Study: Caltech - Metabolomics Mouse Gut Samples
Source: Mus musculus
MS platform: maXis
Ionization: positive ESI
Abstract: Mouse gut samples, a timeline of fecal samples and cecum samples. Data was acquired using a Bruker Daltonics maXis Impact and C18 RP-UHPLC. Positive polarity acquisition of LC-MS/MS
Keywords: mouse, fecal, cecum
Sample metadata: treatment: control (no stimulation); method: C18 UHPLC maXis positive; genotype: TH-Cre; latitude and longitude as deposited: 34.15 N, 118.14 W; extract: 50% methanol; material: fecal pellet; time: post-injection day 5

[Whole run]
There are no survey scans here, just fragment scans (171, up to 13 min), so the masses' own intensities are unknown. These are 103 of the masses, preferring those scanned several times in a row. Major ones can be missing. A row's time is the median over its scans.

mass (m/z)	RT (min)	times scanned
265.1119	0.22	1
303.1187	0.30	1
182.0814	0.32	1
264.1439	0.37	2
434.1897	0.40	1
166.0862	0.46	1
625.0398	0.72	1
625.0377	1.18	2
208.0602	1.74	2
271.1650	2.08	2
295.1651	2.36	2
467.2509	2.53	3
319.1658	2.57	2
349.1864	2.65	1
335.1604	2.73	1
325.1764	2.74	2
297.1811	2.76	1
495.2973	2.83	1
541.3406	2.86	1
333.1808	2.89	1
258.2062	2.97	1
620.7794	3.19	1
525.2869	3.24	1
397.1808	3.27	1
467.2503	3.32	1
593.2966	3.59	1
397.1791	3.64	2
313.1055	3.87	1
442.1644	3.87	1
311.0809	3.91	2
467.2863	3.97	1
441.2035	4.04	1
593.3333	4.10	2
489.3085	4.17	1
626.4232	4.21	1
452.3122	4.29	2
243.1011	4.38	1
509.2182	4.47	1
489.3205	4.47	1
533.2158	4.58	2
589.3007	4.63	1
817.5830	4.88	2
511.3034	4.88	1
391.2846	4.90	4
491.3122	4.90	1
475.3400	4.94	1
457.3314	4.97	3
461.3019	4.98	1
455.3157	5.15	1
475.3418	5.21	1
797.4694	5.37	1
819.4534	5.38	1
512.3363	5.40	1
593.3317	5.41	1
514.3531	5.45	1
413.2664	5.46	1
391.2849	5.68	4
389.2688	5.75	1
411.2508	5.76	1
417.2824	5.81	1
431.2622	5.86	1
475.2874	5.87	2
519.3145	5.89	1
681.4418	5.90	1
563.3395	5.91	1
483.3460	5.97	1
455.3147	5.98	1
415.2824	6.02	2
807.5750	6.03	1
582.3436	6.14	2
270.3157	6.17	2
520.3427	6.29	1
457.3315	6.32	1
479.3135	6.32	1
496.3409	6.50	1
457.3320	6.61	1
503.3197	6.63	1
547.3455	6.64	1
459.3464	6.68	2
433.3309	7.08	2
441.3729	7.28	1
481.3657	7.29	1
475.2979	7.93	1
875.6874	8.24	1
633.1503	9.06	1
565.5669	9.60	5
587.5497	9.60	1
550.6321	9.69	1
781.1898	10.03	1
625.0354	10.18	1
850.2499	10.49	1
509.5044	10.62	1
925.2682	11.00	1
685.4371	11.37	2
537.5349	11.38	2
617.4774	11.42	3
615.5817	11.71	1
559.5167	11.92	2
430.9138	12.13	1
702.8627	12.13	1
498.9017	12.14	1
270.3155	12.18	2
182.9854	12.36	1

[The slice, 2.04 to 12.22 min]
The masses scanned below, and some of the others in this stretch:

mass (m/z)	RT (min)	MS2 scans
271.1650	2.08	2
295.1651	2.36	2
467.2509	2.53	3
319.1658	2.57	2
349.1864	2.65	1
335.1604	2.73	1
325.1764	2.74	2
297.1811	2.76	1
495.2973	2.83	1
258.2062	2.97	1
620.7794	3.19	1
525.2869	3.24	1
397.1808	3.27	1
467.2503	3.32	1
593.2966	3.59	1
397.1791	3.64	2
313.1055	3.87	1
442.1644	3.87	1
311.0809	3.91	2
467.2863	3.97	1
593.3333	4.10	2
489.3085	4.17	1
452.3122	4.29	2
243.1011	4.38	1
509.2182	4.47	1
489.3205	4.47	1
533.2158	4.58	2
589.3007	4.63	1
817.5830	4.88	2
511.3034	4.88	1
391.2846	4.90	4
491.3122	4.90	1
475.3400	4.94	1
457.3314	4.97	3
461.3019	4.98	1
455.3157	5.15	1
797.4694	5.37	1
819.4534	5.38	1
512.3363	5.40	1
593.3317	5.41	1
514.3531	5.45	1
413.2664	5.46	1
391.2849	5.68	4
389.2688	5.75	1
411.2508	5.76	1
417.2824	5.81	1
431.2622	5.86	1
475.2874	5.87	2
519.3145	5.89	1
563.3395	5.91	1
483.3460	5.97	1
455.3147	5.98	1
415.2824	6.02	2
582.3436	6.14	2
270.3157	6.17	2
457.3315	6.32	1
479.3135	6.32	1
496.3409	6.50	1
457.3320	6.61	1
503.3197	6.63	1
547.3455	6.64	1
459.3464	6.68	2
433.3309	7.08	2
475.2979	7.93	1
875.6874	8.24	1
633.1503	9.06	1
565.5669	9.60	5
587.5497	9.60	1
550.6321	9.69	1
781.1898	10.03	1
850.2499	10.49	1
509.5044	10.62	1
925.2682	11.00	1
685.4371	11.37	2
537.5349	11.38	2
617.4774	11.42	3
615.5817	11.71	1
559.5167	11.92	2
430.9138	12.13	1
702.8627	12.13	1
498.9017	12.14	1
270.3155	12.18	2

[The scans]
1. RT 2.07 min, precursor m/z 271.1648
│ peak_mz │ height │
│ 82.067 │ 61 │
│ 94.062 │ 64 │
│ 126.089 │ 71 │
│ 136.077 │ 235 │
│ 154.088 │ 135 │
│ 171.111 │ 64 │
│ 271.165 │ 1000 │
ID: Tentative composition C13H23N2O4+. A better scan would help confirm this.

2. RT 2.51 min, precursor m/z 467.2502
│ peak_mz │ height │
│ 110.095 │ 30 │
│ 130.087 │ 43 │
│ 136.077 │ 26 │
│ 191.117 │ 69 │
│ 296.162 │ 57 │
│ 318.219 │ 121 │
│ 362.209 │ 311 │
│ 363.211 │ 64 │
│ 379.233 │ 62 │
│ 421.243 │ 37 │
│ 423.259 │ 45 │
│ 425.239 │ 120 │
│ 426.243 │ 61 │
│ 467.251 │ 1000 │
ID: Tentative composition C22H35N4O7+. Confidence 0.58.
Annotated peaks: 110.095 C7H12N+ | 191.117 C11H15N2O+ | 318.219 C20H30O3+• | 379.233 C19H31N4O4+ (C3H4O3 lost) | 421.243 C21H33N4O5+ (CH2O2 lost) | 423.259 C21H35N4O5+ (CO2 lost) | 425.239 C20H33N4O6+ (C2H2O lost) | 467.251 precursor
Structure candidates for C22H34N4O7 [M+H]+, most likely first: CC(=O)NC(CCCCN=c1ccn(CCCCC(NC(C)=O)C(=O)O)c(C)c1O)C(=O)O (23%) | something else (77%)

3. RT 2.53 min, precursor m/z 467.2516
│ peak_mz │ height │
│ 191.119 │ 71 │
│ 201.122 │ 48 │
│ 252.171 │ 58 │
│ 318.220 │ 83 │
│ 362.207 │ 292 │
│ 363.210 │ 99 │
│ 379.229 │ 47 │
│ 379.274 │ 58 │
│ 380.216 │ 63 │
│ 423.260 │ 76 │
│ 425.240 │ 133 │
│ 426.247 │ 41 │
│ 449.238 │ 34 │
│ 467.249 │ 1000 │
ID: Tentative composition C22H35N4O7+. Confidence 0.58.
Annotated peaks: 201.122 C9H17N2O3+ | 252.171 C15H24O3+• | 362.207 C19H28N3O4+ | 380.216 C19H30N3O5+ (C3H5NO2 lost) | 423.260 C21H35N4O5+ (CO2 lost) | 426.247 C20H34N4O6+• | 449.238 C22H33N4O6+ (H2O lost) | 467.249 precursor
Structure candidates for C22H34N4O7 [M+H]+, most likely first: CC(=O)NC(CCCCN=c1ccn(CCCCC(NC(C)=O)C(=O)O)c(C)c1O)C(=O)O (23%) | something else (77%)

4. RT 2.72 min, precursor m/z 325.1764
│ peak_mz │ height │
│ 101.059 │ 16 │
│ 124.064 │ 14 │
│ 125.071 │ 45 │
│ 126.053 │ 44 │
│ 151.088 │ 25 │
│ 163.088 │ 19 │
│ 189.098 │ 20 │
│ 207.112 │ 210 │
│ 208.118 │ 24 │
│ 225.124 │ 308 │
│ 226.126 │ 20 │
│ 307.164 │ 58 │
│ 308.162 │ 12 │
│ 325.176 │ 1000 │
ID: C16H25N2O5+; most likely C16H24N2O5 as [M+H]+. No structure assigned. A better scan would help confirm this. Confidence 0.73.
Annotated peaks: 101.059 C5H9O2+ | 125.071 C6H9N2O+ | 207.112 C11H15N2O2+ | 225.124 C11H17N2O3+ | 307.164 C16H23N2O4+ (H2O lost) | 325.176 precursor
Structure candidates for C16H24N2O5 [M+H]+, most likely first: Z-DAP(BOC)-OL, CC(C)(C)OC(=O)NCC(CO)NC(=O)OCc1ccccc1 (9%) | CC(C)(C)OC(=O)NC(CO)CNC(=O)OCc1ccccc1 (6%) | something else (85%)

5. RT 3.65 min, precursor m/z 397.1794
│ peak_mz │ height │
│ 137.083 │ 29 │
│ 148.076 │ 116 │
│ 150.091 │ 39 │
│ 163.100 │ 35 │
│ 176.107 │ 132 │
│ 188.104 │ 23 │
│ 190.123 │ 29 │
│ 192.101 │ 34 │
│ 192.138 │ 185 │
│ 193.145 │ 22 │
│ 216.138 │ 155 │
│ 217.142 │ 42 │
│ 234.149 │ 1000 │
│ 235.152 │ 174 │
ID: Tentative composition C19H29N2O5S+. Confidence 0.56.
Annotated peaks: 148.076 C9H10NO+ | 176.107 C11H14NO+ | 192.138 C12H18NO+ | 216.138 C14H18NO+ | 234.149 C14H20NO2+

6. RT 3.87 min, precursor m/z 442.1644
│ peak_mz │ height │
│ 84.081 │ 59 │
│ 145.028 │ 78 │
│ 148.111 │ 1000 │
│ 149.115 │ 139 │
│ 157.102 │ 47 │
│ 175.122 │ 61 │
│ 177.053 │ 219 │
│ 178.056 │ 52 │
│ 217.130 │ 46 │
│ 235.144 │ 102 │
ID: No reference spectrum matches. No formula scored well. Fragments with one fitting formula: 148.111 C10H14N+, 84.081 C5H10N+.

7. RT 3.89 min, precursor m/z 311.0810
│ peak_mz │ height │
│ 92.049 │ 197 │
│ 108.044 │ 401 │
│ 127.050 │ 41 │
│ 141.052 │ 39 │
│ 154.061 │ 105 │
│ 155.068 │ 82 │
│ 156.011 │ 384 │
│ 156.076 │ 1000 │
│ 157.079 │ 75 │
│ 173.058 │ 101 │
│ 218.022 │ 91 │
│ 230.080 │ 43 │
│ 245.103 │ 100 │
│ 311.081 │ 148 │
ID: Likely Sulfadimethoxine, COc1cc(NS(=O)(=O)c2ccc(N)cc2)nc(OC)n1 (C12H14N4O4S, [M+H]+). Confidence 0.79.
Annotated peaks: 92.049 C6H6N+ | 108.044 C6H6NO+ | 127.050 C5H7N2O2+ | 154.061 C6H8N3O2+ | 156.011 C6H6NO2S+ | 156.076 C6H10N3O2+ | 218.022 C6H8N3O4S+ (C6H7N lost) | 245.103 C12H13N4O2+ (H2O2S lost) | 311.081 precursor
Structure candidates for C12H14N4O4S [M+H]+, most likely first: Sulfadimethoxine, COc1cc(NS(=O)(=O)c2ccc(N)cc2)nc(OC)n1 (79%) | sulphamoprine, COc1cc(OC)nc(NS(=O)(=O)c2ccc(N)cc2)n1 (9%) | Sulfadoxine, COc1ncnc(NS(=O)(=O)c2ccc(N)cc2)c1OC (5%) | something else (7%)

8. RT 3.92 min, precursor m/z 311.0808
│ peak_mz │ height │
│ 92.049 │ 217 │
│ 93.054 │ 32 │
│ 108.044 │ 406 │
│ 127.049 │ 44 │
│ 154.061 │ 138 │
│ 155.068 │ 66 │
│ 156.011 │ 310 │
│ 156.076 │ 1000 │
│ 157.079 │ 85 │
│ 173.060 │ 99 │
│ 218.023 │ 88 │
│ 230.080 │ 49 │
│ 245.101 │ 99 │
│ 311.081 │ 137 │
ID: Likely Sulfadimethoxine, COc1cc(NS(=O)(=O)c2ccc(N)cc2)nc(OC)n1 (C12H14N4O4S, [M+H]+). Confidence 0.79.
Annotated peaks: 92.049 C6H6N+ | 108.044 C6H6NO+ | 127.049 C5H7N2O2+ | 154.061 C6H8N3O2+ | 156.011 C6H6NO2S+ | 156.076 C6H10N3O2+ | 218.023 C6H8N3O4S+ (C6H7N lost) | 311.081 precursor
Structure candidates for C12H14N4O4S [M+H]+, most likely first: Sulfadimethoxine, COc1cc(NS(=O)(=O)c2ccc(N)cc2)nc(OC)n1 (79%) | sulphamoprine, COc1cc(OC)nc(NS(=O)(=O)c2ccc(N)cc2)n1 (9%) | Sulfadoxine, COc1ncnc(NS(=O)(=O)c2ccc(N)cc2)c1OC (5%) | something else (7%)

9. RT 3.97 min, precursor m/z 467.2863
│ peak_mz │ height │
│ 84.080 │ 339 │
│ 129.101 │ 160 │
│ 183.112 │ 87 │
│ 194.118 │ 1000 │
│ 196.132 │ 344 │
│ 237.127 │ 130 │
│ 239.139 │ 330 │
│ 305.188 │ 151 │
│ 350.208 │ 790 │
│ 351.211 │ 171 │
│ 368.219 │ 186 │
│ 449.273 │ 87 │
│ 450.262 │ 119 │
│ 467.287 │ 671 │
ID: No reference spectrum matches. Tentative formulas, best first: C23H39N4O6+, score 0.88. Top candidate: [M+H]+ of C23H38N4O6. If C23H39N4O6+: fragments: 449.273 C23H37N4O5+, 239.139 C12H19N2O3+, 237.127 C17H17O+, 196.132 C11H18NO2+, 194.118 C11H16NO2+, 183.112 C9H15N2O2+, 129.101 C6H13N2O+, 84.080 C5H10N+.

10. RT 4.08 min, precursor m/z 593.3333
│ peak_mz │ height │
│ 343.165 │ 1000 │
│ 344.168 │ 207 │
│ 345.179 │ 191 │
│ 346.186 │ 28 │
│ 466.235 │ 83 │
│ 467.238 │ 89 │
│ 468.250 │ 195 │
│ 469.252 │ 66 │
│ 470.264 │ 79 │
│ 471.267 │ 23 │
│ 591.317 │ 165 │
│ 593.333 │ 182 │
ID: C33H45N4O6+; most likely C33H44N4O6 as [M+H]+. No structure assigned. Confidence 0.87. Likely class: Tetrapyrroles and derivatives.
Annotated peaks: 343.165 C19H23N2O4+ | 345.179 C19H25N2O4+ | 466.235 C31H32NO3+ | 470.264 C26H36N3O5+ | 593.333 precursor
Structure candidates for C33H44N4O6 [M+H]+, most likely first: CCC1=C(C)C(=O)NC1CC1=NC(=Cc2[nH]c(CC3NC(=O)C(CC)C3C)c(C)c2CCC(=O)O)C(CCC(=O)O)=C1C (in silico) (12%) | CCC=C(C)C(Cc1[nH]c(C=C2N=C(CC3NC(=O)C(C)=C3CC)C(C)=C2CCC(=O)O)c(CCC(=O)O)c1C)NC=O (4%) | something else (84%)

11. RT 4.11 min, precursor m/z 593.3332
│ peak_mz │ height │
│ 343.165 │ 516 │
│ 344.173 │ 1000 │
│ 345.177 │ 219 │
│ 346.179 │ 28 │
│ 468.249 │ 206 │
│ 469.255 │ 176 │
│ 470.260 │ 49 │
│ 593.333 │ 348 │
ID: C33H45N4O6+; most likely C33H44N4O6 as [M+H]+. No structure assigned. Confidence 0.74.
Annotated peaks: 343.165 C19H23N2O4+ | 344.173 C19H24N2O4+• | 469.255 C26H35N3O5+• | 593.333 precursor
Structure candidates for C33H44N4O6 [M+H]+, most likely first: CCC1=C(C)C(Cc2[nH]c(C=C3N=C(CC4NC(=O)C(C)C4CC)C(C)=C3CCC(=O)O)c(CCC(=O)O)c2C)NC1=O (in silico) (16%) | something else (84%)

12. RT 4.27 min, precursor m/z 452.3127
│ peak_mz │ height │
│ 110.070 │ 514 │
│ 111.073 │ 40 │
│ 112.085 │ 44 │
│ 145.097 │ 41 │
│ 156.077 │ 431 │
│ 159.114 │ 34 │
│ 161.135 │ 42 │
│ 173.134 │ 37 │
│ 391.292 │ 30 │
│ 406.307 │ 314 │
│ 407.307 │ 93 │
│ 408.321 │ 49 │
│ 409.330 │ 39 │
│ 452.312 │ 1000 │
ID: Tentative composition C24H42N3O5+. The call may need more than this one scan. Confidence 0.61.
Annotated peaks: 110.070 C5H8N3+ | 145.097 C6H13N2O2+ | 156.077 C6H10N3O2+ | 408.321 C23H42N3O3+ (CO2 lost) | 452.312 precursor
Structure candidates for C24H41N3O5 [M+H]+, most likely first: O=C(O)CCCCCCCCCCCCCCCCC(=O)NC(Cc1cnc[nH]1)C(=O)O (in silico) (6%) | O=C(CCCCCCCC1OC1CCCCCCCCO)NC(Cc1cnc[nH]1)C(=O)O (in silico) (4%) | something else (90%)

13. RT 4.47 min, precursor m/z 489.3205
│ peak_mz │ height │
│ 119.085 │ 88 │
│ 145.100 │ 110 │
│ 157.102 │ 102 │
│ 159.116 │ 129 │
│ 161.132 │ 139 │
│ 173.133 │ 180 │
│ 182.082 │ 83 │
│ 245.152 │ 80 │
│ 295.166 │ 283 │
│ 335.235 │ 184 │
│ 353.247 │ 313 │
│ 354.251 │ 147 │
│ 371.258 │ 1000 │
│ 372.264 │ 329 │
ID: Tentative composition C29H45O6+. A better scan would help confirm this. Confidence 0.85.
Annotated peaks: 119.085 C9H11+ | 145.100 C11H13+ | 157.102 C12H13+ | 159.116 C12H15+ | 161.132 C12H17+ | 245.152 C16H21O2+ | 353.247 C24H33O2+ | 371.258 C24H35O3+
Structure candidates for C29H44O6 [M+H]+, most likely first: CC1(C)CCC2(C(=O)O)CCC3=C(CCC4C3(C)CCC3C4(C)CC(O)C(O)C3(C)C(=O)O)C2C1 (21%) | something else (79%)

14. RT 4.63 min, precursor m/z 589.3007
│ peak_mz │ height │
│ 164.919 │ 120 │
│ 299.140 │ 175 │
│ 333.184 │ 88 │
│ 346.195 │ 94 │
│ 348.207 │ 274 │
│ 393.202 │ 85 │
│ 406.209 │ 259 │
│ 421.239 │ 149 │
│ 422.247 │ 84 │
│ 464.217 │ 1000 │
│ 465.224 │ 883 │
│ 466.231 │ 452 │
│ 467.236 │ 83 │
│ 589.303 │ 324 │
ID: C33H41N4O6+; most likely C33H40N4O6 as [M+H]+. No structure assigned. Confidence 0.85.
Annotated peaks: 299.140 C20H17N3+• | 333.184 C23H25O2+ | 346.195 C15H28N3O6+ | 348.207 C22H26N3O+ | 393.202 C20H29N2O6+ | 406.209 C21H30N2O6+• | 422.247 C30H32NO+ | 464.217 C26H30N3O5+ | 466.231 C26H32N3O5+ | 589.303 precursor
Structure candidates for C33H40N4O6 [M+H]+, most likely first: CC=C1C(=CC2=NC(=Cc3[nH]c(CC4NC(=O)C(CC)=C4C)c(C)c3CCC(=O)O)C(CCC(=O)O)=C2C)NC(=O)C1C (in silico) (13%) | something else (87%)

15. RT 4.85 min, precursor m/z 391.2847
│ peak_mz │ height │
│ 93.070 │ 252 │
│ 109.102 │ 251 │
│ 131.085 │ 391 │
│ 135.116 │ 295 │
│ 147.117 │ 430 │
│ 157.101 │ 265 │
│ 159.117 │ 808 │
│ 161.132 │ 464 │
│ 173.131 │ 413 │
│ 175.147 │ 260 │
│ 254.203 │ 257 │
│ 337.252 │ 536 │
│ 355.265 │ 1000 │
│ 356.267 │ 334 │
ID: C24H39O4+; most likely C24H38O4 as [M+H]+. No structure assigned. Confidence 0.79.
Annotated peaks: 93.070 C7H9+ | 131.085 C10H11+ | 135.116 C10H15+ | 147.117 C11H15+ | 157.101 C12H13+ | 159.117 C12H15+ | 161.132 C12H17+ | 173.131 C13H17+ | 175.147 C13H19+ | 254.203 C19H26+• | 337.252 C24H33O+ (3 H2O lost)
Structure candidates, most likely first: CC(CCC(=O)O)C1CCC2C3CC(=O)C4CC(O)CCC4(C)C3CCC12C as [M+H]+ (16%) | 3beta,7beta-Dihydroxychol-5-en-24-oic Acid, CC(CCC(=O)O)C1CCC2C3C(O)C=C4CC(O)CCC4(C)C3CCC12C as [M+H]+ (6%) | Muricholic acid, CC(CCC(=O)O)C1CCC2C3C(O)C(O)C4CC(O)CCC4(C)C3CCC12C as [M+H-H2O]+ (4%) | 12alpha-hydroxy-3-oxo-5beta-cholan-24-oate, CC(CCC(=O)O)C1CCC2C3CCC4CC(=O)CCC4(C)C3CC(O)C12C as [M+H]+ (4%) | something else (70%)

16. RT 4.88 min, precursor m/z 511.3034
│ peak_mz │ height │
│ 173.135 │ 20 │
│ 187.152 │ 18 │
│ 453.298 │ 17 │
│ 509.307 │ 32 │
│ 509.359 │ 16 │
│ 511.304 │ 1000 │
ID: Tentative composition C29H44NaO6+.

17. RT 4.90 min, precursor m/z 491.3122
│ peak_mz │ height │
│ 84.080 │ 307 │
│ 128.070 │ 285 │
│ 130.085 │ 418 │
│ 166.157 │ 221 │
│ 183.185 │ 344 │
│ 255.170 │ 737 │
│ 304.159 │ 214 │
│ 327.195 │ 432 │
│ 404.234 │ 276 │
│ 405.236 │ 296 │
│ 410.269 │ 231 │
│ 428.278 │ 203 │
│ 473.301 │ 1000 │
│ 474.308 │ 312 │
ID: Tentative composition C27H43N2O6+. A better scan would help confirm this. Confidence 0.76.
Annotated peaks: 84.080 C5H10N+ | 128.070 C6H10NO2+ | 130.085 C6H12NO2+ | 183.185 C11H23N2+ | 255.170 C13H23N2O3+ | 327.195 C21H27O3+ | 404.234 C27H32O3+• | 410.269 C26H36NO3+ | 428.278 C26H38NO4+ (CH5NO2 lost) | 473.301 C27H41N2O5+ (H2O lost)

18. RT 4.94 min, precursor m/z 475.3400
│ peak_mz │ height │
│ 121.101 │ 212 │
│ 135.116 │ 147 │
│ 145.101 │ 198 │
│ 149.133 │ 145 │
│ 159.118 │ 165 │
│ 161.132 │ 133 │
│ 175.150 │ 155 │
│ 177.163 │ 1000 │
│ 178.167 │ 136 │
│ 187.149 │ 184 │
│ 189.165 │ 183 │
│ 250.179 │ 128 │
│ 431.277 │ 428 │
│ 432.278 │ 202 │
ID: Tentative composition C27H48NaO5+. Confidence 0.52.
Annotated peaks: 121.101 C9H13+ | 135.116 C10H15+ | 145.101 C11H13+ | 149.133 C11H17+ | 161.132 C12H17+ | 177.163 C13H21+ | 187.149 C14H19+ | 431.277 C24H40NaO5+ (C3H8 lost)

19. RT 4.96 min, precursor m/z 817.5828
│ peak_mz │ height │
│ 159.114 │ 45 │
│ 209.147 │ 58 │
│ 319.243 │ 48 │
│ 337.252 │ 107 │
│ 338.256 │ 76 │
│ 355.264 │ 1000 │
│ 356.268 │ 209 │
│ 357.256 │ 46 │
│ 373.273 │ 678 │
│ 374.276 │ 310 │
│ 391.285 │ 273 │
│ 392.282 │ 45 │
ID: Ion formula C48H81O10+; adduct and structure open.

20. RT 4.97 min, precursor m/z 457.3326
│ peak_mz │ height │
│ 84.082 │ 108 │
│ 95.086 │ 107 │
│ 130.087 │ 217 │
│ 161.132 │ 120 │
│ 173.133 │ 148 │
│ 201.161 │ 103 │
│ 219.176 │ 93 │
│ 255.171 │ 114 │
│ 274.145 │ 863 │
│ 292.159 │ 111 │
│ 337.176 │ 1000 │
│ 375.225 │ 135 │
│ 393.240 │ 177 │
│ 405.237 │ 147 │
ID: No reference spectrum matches. No formula scored well. Fragments with one fitting formula: 161.132 C12H17+.

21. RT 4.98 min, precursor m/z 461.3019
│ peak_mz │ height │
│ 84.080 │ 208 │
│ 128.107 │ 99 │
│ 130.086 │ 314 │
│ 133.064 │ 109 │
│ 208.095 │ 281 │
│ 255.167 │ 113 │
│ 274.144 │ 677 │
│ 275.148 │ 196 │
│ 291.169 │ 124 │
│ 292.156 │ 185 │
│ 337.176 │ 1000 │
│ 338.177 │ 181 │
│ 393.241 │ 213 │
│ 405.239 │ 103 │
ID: C26H41N2O5+; most likely C26H40N2O5 as [M+H]+. No structure assigned. Confidence 0.85.
Annotated peaks: 84.080 C5H10N+ | 128.107 C7H14NO+ | 130.086 C6H12NO2+ | 133.064 C9H9O+ | 274.144 C16H20NO3+ | 291.169 C16H23N2O3+ | 337.176 C17H25N2O5+ | 405.239 C22H33N2O5+ (C4H8 lost)

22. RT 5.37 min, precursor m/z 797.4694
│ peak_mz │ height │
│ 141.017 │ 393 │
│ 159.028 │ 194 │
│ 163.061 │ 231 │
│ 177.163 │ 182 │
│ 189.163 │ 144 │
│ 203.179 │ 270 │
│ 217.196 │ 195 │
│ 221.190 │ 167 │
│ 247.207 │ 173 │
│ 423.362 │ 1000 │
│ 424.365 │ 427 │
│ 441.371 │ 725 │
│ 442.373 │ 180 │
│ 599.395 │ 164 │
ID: [M+H]+ of C42H68O14; a weak lead is Soyasaponin III, CC1(C)CC(O)C2(C)CCC3(C)C(=CCC4C5(C)CCC(OC6OC(C(=O)O)C(O)C(O)C6OC6OC(CO)C(O)C(O)C6O)C(C)(CO)C5CCC43C)C2C1 or something close to it. Confidence 0.68.
Annotated peaks: 141.017 C6H5O4+ | 159.028 C6H7O5+ | 163.061 C6H11O5+ | 177.163 C13H21+ | 189.163 C14H21+ | 203.179 C15H23+ | 221.190 C15H25O+ | 423.362 C30H47O+ | 441.371 C30H49O2+ | 599.395 C36H55O7+

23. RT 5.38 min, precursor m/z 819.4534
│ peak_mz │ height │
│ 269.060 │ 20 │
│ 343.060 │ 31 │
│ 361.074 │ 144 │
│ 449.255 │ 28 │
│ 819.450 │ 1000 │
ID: Elutes with scan 22, and the two masses fit one molecule, C42H68O14, as [M+H]+ there and [M+Na]+ here. The ion is then C42H68NaO14+.
Annotated peaks: 343.060 C21H11O5+ | 819.450 precursor
Structure candidates for C42H68O14 [M+Na]+, most likely first: Soyasaponin III, CC1(C)CC(O)C2(C)CCC3(C)C(=CCC4C5(C)CCC(OC6OC(C(=O)O)C(O)C(O)C6OC6OC(CO)C(O)C(O)C6O)C(C)(CO)C5CCC43C)C2C1 (46%) | CC1(C)CC2C3=CCC4C5(C)CCC(OC6OC(C(=O)O)C(O)C(O)C6OC6OC(CO)C(O)C(O)C6O)C(C)(CO)C5CCC4(C)C3(C)CCC2(C)CC1O (5%) | CC1(C)CCC2(C(=O)O)CCC3(C)C(CCC4C5(C)CCCC(C)(OC6OC(C(=O)O)C(O)C(O)C6OC6OC(CO)C(O)C(O)C6O)C5CCC43C)C2(C)C1 (5%) | something else (44%)

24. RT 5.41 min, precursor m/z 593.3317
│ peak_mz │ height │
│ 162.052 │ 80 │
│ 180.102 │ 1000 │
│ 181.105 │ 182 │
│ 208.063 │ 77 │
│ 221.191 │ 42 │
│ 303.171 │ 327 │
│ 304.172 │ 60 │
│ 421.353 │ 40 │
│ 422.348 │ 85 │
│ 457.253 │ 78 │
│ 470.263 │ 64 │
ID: Ion formula C33H45N4O6+; adduct and structure open.

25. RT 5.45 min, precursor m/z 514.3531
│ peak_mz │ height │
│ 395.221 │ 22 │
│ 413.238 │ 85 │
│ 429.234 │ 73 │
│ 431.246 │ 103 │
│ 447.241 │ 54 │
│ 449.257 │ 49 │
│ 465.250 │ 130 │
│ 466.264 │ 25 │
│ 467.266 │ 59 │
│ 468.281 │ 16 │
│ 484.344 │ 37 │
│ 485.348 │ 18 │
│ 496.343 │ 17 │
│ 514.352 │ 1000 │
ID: Tentative composition C31H48NO5+. This ion alone may not settle the call.

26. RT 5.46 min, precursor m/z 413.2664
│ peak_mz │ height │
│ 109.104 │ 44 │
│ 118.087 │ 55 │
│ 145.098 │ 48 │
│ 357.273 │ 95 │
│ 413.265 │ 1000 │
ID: Ion formula C24H38NaO4+; adduct and structure open. A better scan would help confirm this.

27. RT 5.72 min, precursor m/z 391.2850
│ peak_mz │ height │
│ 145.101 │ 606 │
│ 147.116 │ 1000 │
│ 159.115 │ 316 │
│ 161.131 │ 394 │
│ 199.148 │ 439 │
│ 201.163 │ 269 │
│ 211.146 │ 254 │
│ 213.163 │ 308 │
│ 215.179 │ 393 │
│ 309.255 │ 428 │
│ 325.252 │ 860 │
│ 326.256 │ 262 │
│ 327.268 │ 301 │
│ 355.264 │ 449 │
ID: Tentatively 12-Ketolithocholic acid, CC(CCC(=O)O)C1CCC2C3CCC4CC(O)CCC4(C)C3CC(=O)C12C (C24H38O4, [M+H]+). Confidence 0.51.
Annotated peaks: 145.101 C11H13+ | 147.116 C11H15+ | 161.131 C12H17+ | 199.148 C15H19+ | 201.163 C15H21+ | 213.163 C16H21+ | 215.179 C16H23+ | 325.252 C23H33O+ | 327.268 C23H35O+ (CH2O2 + H2O lost)
Structure candidates for C24H38O4 [M+H]+, most likely first: 12-Ketolithocholic acid, CC(CCC(=O)O)C1CCC2C3CCC4CC(O)CCC4(C)C3CC(=O)C12C (51%) | 7beta-Hydroxy-12-oxo-5beta-cholan-24-oic Acid, CC(CCC(=O)O)C1CCC2C3C(O)CC4CCCCC4(C)C3CC(=O)C12C (4%) | something else (45%)

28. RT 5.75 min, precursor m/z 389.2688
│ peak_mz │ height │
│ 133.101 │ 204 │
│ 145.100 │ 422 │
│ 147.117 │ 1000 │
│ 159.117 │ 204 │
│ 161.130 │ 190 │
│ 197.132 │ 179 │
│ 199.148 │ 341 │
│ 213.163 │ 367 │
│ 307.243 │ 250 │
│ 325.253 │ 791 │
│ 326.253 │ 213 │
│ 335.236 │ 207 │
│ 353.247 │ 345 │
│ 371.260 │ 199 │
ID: Tentatively 3,12-Diketocholanic acid, CC(CCC(=O)O)C1CCC2C3CCC4CC(=O)CCC4(C)C3CC(=O)C12C (C24H36O4, [M+H]+). Confidence 0.68.
Annotated peaks: 133.101 C10H13+ | 145.100 C11H13+ | 147.117 C11H15+ | 159.117 C12H15+ | 197.132 C15H17+ | 199.148 C15H19+ | 213.163 C16H21+ | 325.253 C23H33O+ (CH2O2 + H2O lost) | 335.236 C24H31O+ (3 H2O lost) | 353.247 C24H33O2+ (2 H2O lost)
Structure candidates for C24H36O4 [M+H]+, most likely first: 3,12-Diketocholanic acid, CC(CCC(=O)O)C1CCC2C3CCC4CC(=O)CCC4(C)C3CC(=O)C12C (68%) | 7,12-Dioxo-5beta-cholan-24-oic acid, CC(CCC(=O)O)C1CCC2C3C(=O)CC4CCCCC4(C)C3CC(=O)C12C (3%) | something else (29%)

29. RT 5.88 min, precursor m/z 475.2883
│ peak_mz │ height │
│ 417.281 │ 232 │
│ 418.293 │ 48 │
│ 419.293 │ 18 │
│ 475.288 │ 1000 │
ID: C22H44NaO9+; most likely C22H44O9 as [M+Na]+. No structure assigned. A better scan would help confirm this. Confidence 0.76.
Annotated peaks: 417.281 C20H42NaO7+ (C2H2O2 lost) | 475.288 precursor
Structure candidates for C22H44O9 [M+Na]+, most likely first: CCCCCCCCOCCOCCOCCOCCOCCOCCOCC(=O)O (33%) | something else (67%)

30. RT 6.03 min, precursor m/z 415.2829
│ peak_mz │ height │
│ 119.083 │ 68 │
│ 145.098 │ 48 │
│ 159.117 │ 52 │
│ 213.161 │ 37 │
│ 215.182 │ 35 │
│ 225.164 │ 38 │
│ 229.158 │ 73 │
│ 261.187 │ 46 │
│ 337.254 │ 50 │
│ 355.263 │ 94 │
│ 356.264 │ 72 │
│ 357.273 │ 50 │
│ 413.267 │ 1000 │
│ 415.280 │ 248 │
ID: Ion formula C24H40NaO4+; adduct and structure open.

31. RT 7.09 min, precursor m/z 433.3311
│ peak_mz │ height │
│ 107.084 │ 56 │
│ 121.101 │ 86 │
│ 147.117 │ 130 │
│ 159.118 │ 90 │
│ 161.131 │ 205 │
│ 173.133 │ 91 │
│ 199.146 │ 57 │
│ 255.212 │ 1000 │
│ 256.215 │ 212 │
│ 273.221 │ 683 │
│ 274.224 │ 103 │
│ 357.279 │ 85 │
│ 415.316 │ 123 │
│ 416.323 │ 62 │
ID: Tentative composition C27H45O4+. The call may need more than this one scan.

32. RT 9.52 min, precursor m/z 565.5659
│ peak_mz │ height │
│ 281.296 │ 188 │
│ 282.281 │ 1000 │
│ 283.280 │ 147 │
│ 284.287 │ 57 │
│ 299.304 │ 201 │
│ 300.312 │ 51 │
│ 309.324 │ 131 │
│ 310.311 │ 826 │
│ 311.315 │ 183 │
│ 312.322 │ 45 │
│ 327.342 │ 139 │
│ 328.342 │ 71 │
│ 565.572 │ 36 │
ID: Tentative composition C36H73N2O2+. The call may need more than this one scan.

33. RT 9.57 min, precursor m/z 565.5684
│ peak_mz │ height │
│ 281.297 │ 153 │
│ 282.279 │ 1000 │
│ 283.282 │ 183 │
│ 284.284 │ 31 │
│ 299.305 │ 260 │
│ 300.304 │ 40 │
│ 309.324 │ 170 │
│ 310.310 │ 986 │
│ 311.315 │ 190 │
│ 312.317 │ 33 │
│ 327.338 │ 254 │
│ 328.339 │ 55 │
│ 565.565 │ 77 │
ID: Tentative composition C36H73N2O2+. The call may need more than this one scan. Confidence 0.80.
Annotated peaks: 282.279 C18H36NO+ | 299.305 C18H39N2O+ | 310.310 C20H40NO+ | 565.565 precursor
Structure candidates for C36H72N2O2 [M+H]+, most likely first: N-[2-(hexadecanoylamino)ethyl]octadecanamide, CCCCCCCCCCCCCCCCCC(=O)NCCNC(=O)CCCCCCCCCCCCCCC (11%) | CCCCCCCCCCCCCCCC(=O)NCCN(CC)C(=O)CCCCCCCCCCCCCCC (in silico) (5%) | something else (84%)

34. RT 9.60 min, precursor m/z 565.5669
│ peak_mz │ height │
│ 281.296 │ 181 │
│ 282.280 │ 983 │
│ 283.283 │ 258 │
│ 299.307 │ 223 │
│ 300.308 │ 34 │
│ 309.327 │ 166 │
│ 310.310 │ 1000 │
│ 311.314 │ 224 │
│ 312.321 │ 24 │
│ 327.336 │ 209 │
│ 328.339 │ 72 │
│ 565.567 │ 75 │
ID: [M+H]+ of C36H72N2O2; probably N-[2-(hexadecanoylamino)ethyl]octadecanamide, CCCCCCCCCCCCCCCCCC(=O)NCCNC(=O)CCCCCCCCCCCCCCC or a near isomer.

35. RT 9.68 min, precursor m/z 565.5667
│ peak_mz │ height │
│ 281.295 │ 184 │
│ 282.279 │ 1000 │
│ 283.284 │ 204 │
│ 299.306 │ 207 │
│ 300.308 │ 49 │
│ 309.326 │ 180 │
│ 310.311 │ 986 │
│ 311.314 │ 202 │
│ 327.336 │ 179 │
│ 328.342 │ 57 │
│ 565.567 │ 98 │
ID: [M+H]+ of C36H72N2O2; probably N-[2-(hexadecanoylamino)ethyl]octadecanamide, CCCCCCCCCCCCCCCCCC(=O)NCCNC(=O)CCCCCCCCCCCCCCC or a near isomer. Confidence 0.73. Likely class: Fatty Acyls.
Annotated peaks: 281.295 C18H37N2+ | 282.279 C18H36NO+ | 299.306 C18H39N2O+ | 309.326 C20H41N2+ | 310.311 C20H40NO+ | 327.336 C20H43N2O+ | 565.567 precursor

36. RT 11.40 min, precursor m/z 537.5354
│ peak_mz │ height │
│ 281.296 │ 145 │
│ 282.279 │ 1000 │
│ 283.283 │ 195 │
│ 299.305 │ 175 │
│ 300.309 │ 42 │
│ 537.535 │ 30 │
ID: [M+H]+ of C34H68N2O2; a weak lead is N-[2-(hexadecanoylamino)ethyl]hexadecanamide, CCCCCCCCCCCCCCCC(=O)NCCNC(=O)CCCCCCCCCCCCCCC or something close to it. Confidence 0.68.
Annotated peaks: 282.279 C18H36NO+ | 299.305 C18H39N2O+ | 537.535 precursor

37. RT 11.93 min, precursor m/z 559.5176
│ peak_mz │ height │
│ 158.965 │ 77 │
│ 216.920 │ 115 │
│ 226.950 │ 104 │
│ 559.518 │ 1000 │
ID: Reads as inorganic or metal-containing ion. Confidence 0.80.

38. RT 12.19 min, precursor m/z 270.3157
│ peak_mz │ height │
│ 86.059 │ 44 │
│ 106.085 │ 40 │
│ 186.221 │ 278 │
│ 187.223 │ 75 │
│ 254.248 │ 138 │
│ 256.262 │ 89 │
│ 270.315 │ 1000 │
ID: Ion formula C18H40N+; adduct and structure open.

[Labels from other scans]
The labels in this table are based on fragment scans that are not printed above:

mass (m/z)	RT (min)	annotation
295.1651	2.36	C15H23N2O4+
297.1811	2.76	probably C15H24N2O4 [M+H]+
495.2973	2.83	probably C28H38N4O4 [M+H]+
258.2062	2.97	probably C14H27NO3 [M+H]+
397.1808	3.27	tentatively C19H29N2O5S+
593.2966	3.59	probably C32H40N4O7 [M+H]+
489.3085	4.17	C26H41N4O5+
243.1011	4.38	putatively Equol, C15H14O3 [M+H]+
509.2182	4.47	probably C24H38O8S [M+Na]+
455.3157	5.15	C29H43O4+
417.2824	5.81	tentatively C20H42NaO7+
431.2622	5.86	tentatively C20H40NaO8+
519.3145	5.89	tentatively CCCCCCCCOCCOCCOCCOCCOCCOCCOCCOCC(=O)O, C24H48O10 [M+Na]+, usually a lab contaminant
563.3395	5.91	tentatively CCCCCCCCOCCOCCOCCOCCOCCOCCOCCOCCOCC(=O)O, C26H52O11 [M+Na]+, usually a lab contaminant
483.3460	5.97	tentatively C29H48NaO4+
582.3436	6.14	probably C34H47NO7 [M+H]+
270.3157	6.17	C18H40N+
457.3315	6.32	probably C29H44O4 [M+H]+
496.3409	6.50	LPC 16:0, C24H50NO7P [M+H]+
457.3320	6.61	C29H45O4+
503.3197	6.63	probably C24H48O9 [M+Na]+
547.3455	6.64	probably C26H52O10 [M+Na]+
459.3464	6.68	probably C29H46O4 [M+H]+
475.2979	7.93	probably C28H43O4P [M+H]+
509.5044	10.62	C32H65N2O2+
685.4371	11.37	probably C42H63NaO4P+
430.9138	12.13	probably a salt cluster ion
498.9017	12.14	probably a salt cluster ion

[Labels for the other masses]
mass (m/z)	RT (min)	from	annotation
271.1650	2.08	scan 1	tentatively C13H23N2O4+
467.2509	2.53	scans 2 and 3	tentatively C22H35N4O7+
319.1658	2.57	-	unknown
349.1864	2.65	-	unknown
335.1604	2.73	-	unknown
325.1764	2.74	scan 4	probably C16H24N2O5 [M+H]+
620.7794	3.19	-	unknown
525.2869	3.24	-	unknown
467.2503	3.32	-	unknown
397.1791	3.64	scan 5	tentatively C19H29N2O5S+
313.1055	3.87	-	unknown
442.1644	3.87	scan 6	unknown
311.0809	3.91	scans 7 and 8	likely Sulfadimethoxine, C12H14N4O4S [M+H]+, often an added standard
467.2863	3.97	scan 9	unknown
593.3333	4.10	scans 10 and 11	probably C33H44N4O6 [M+H]+
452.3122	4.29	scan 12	tentatively C24H42N3O5+
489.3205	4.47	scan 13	tentatively C29H45O6+
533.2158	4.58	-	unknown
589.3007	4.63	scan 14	probably C33H40N4O6 [M+H]+
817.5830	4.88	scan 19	probably C48H81O10+
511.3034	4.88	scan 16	tentatively C29H44NaO6+
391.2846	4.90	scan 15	probably C24H38O4 [M+H]+
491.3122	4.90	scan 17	tentatively C27H43N2O6+
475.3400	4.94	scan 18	tentatively C27H48NaO5+
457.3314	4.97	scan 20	unknown
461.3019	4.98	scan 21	probably C26H40N2O5 [M+H]+
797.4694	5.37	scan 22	tentatively Soyasaponin III or an isomer, C42H68O14 [M+H]+
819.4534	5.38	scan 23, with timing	probably [M+Na]+ of the molecule that gives 797.4694 (tentatively Soyasaponin III or an isomer)
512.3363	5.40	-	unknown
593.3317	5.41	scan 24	probably C33H45N4O6+
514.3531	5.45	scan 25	tentatively C31H48NO5+
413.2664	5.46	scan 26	probably C24H38NaO4+
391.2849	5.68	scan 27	tentatively 12-Ketolithocholic acid, C24H38O4 [M+H]+
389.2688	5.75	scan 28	tentatively 3,12-Diketocholanic acid, C24H36O4 [M+H]+
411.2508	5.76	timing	probably [M+Na]+ of the molecule that gives 389.2688 (tentatively 3,12-Diketocholanic acid)
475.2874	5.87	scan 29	probably C22H44O9 [M+Na]+
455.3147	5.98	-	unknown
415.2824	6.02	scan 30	probably C24H40NaO4+
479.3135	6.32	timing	probably [M+Na]+ of the molecule that gives 457.3315 (C29H44O4)
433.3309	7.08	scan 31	tentatively C27H45O4+
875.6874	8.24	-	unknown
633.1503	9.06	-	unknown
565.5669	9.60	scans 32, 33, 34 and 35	likely N-[2-(hexadecanoylamino)ethyl]octadecanamide or an isomer, C36H72N2O2 [M+H]+, usually a lab contaminant
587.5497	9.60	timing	probably [M+Na]+ of the molecule that gives 565.5669 (likely N-[2-(hexadecanoylamino)ethyl]octadecanamide or an isomer), usually a lab contaminant
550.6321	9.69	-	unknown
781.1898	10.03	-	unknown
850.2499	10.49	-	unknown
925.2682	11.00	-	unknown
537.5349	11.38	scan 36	tentatively N-[2-(hexadecanoylamino)ethyl]hexadecanamide or an isomer, C34H68N2O2 [M+H]+, usually a lab contaminant
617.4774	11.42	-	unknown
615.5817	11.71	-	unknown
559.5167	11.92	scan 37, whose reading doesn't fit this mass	unknown
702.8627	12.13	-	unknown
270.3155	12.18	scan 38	probably C18H40N+

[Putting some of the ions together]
- At 5.37 min, 2 masses probably come from one molecule, tentatively Soyasaponin III or an isomer (C42H68O14): 797.4694 [M+H]+ and 819.4534 [M+Na]+.
- At 5.75 min, 2 masses probably come from one molecule, tentatively 3,12-Diketocholanic acid (C24H36O4): 389.2688 [M+H]+ and 411.2508 [M+Na]+.
- At 6.32 min, 2 masses probably come from one molecule, C29H44O4: 457.3315 [M+H]+ and 479.3135 [M+Na]+.
- At 9.60 min, 2 masses probably come from one molecule, likely N-[2-(hexadecanoylamino)ethyl]octadecanamide or an isomer (C36H72N2O2), usually a lab contaminant: 565.5669 [M+H]+ and 587.5497 [M+Na]+.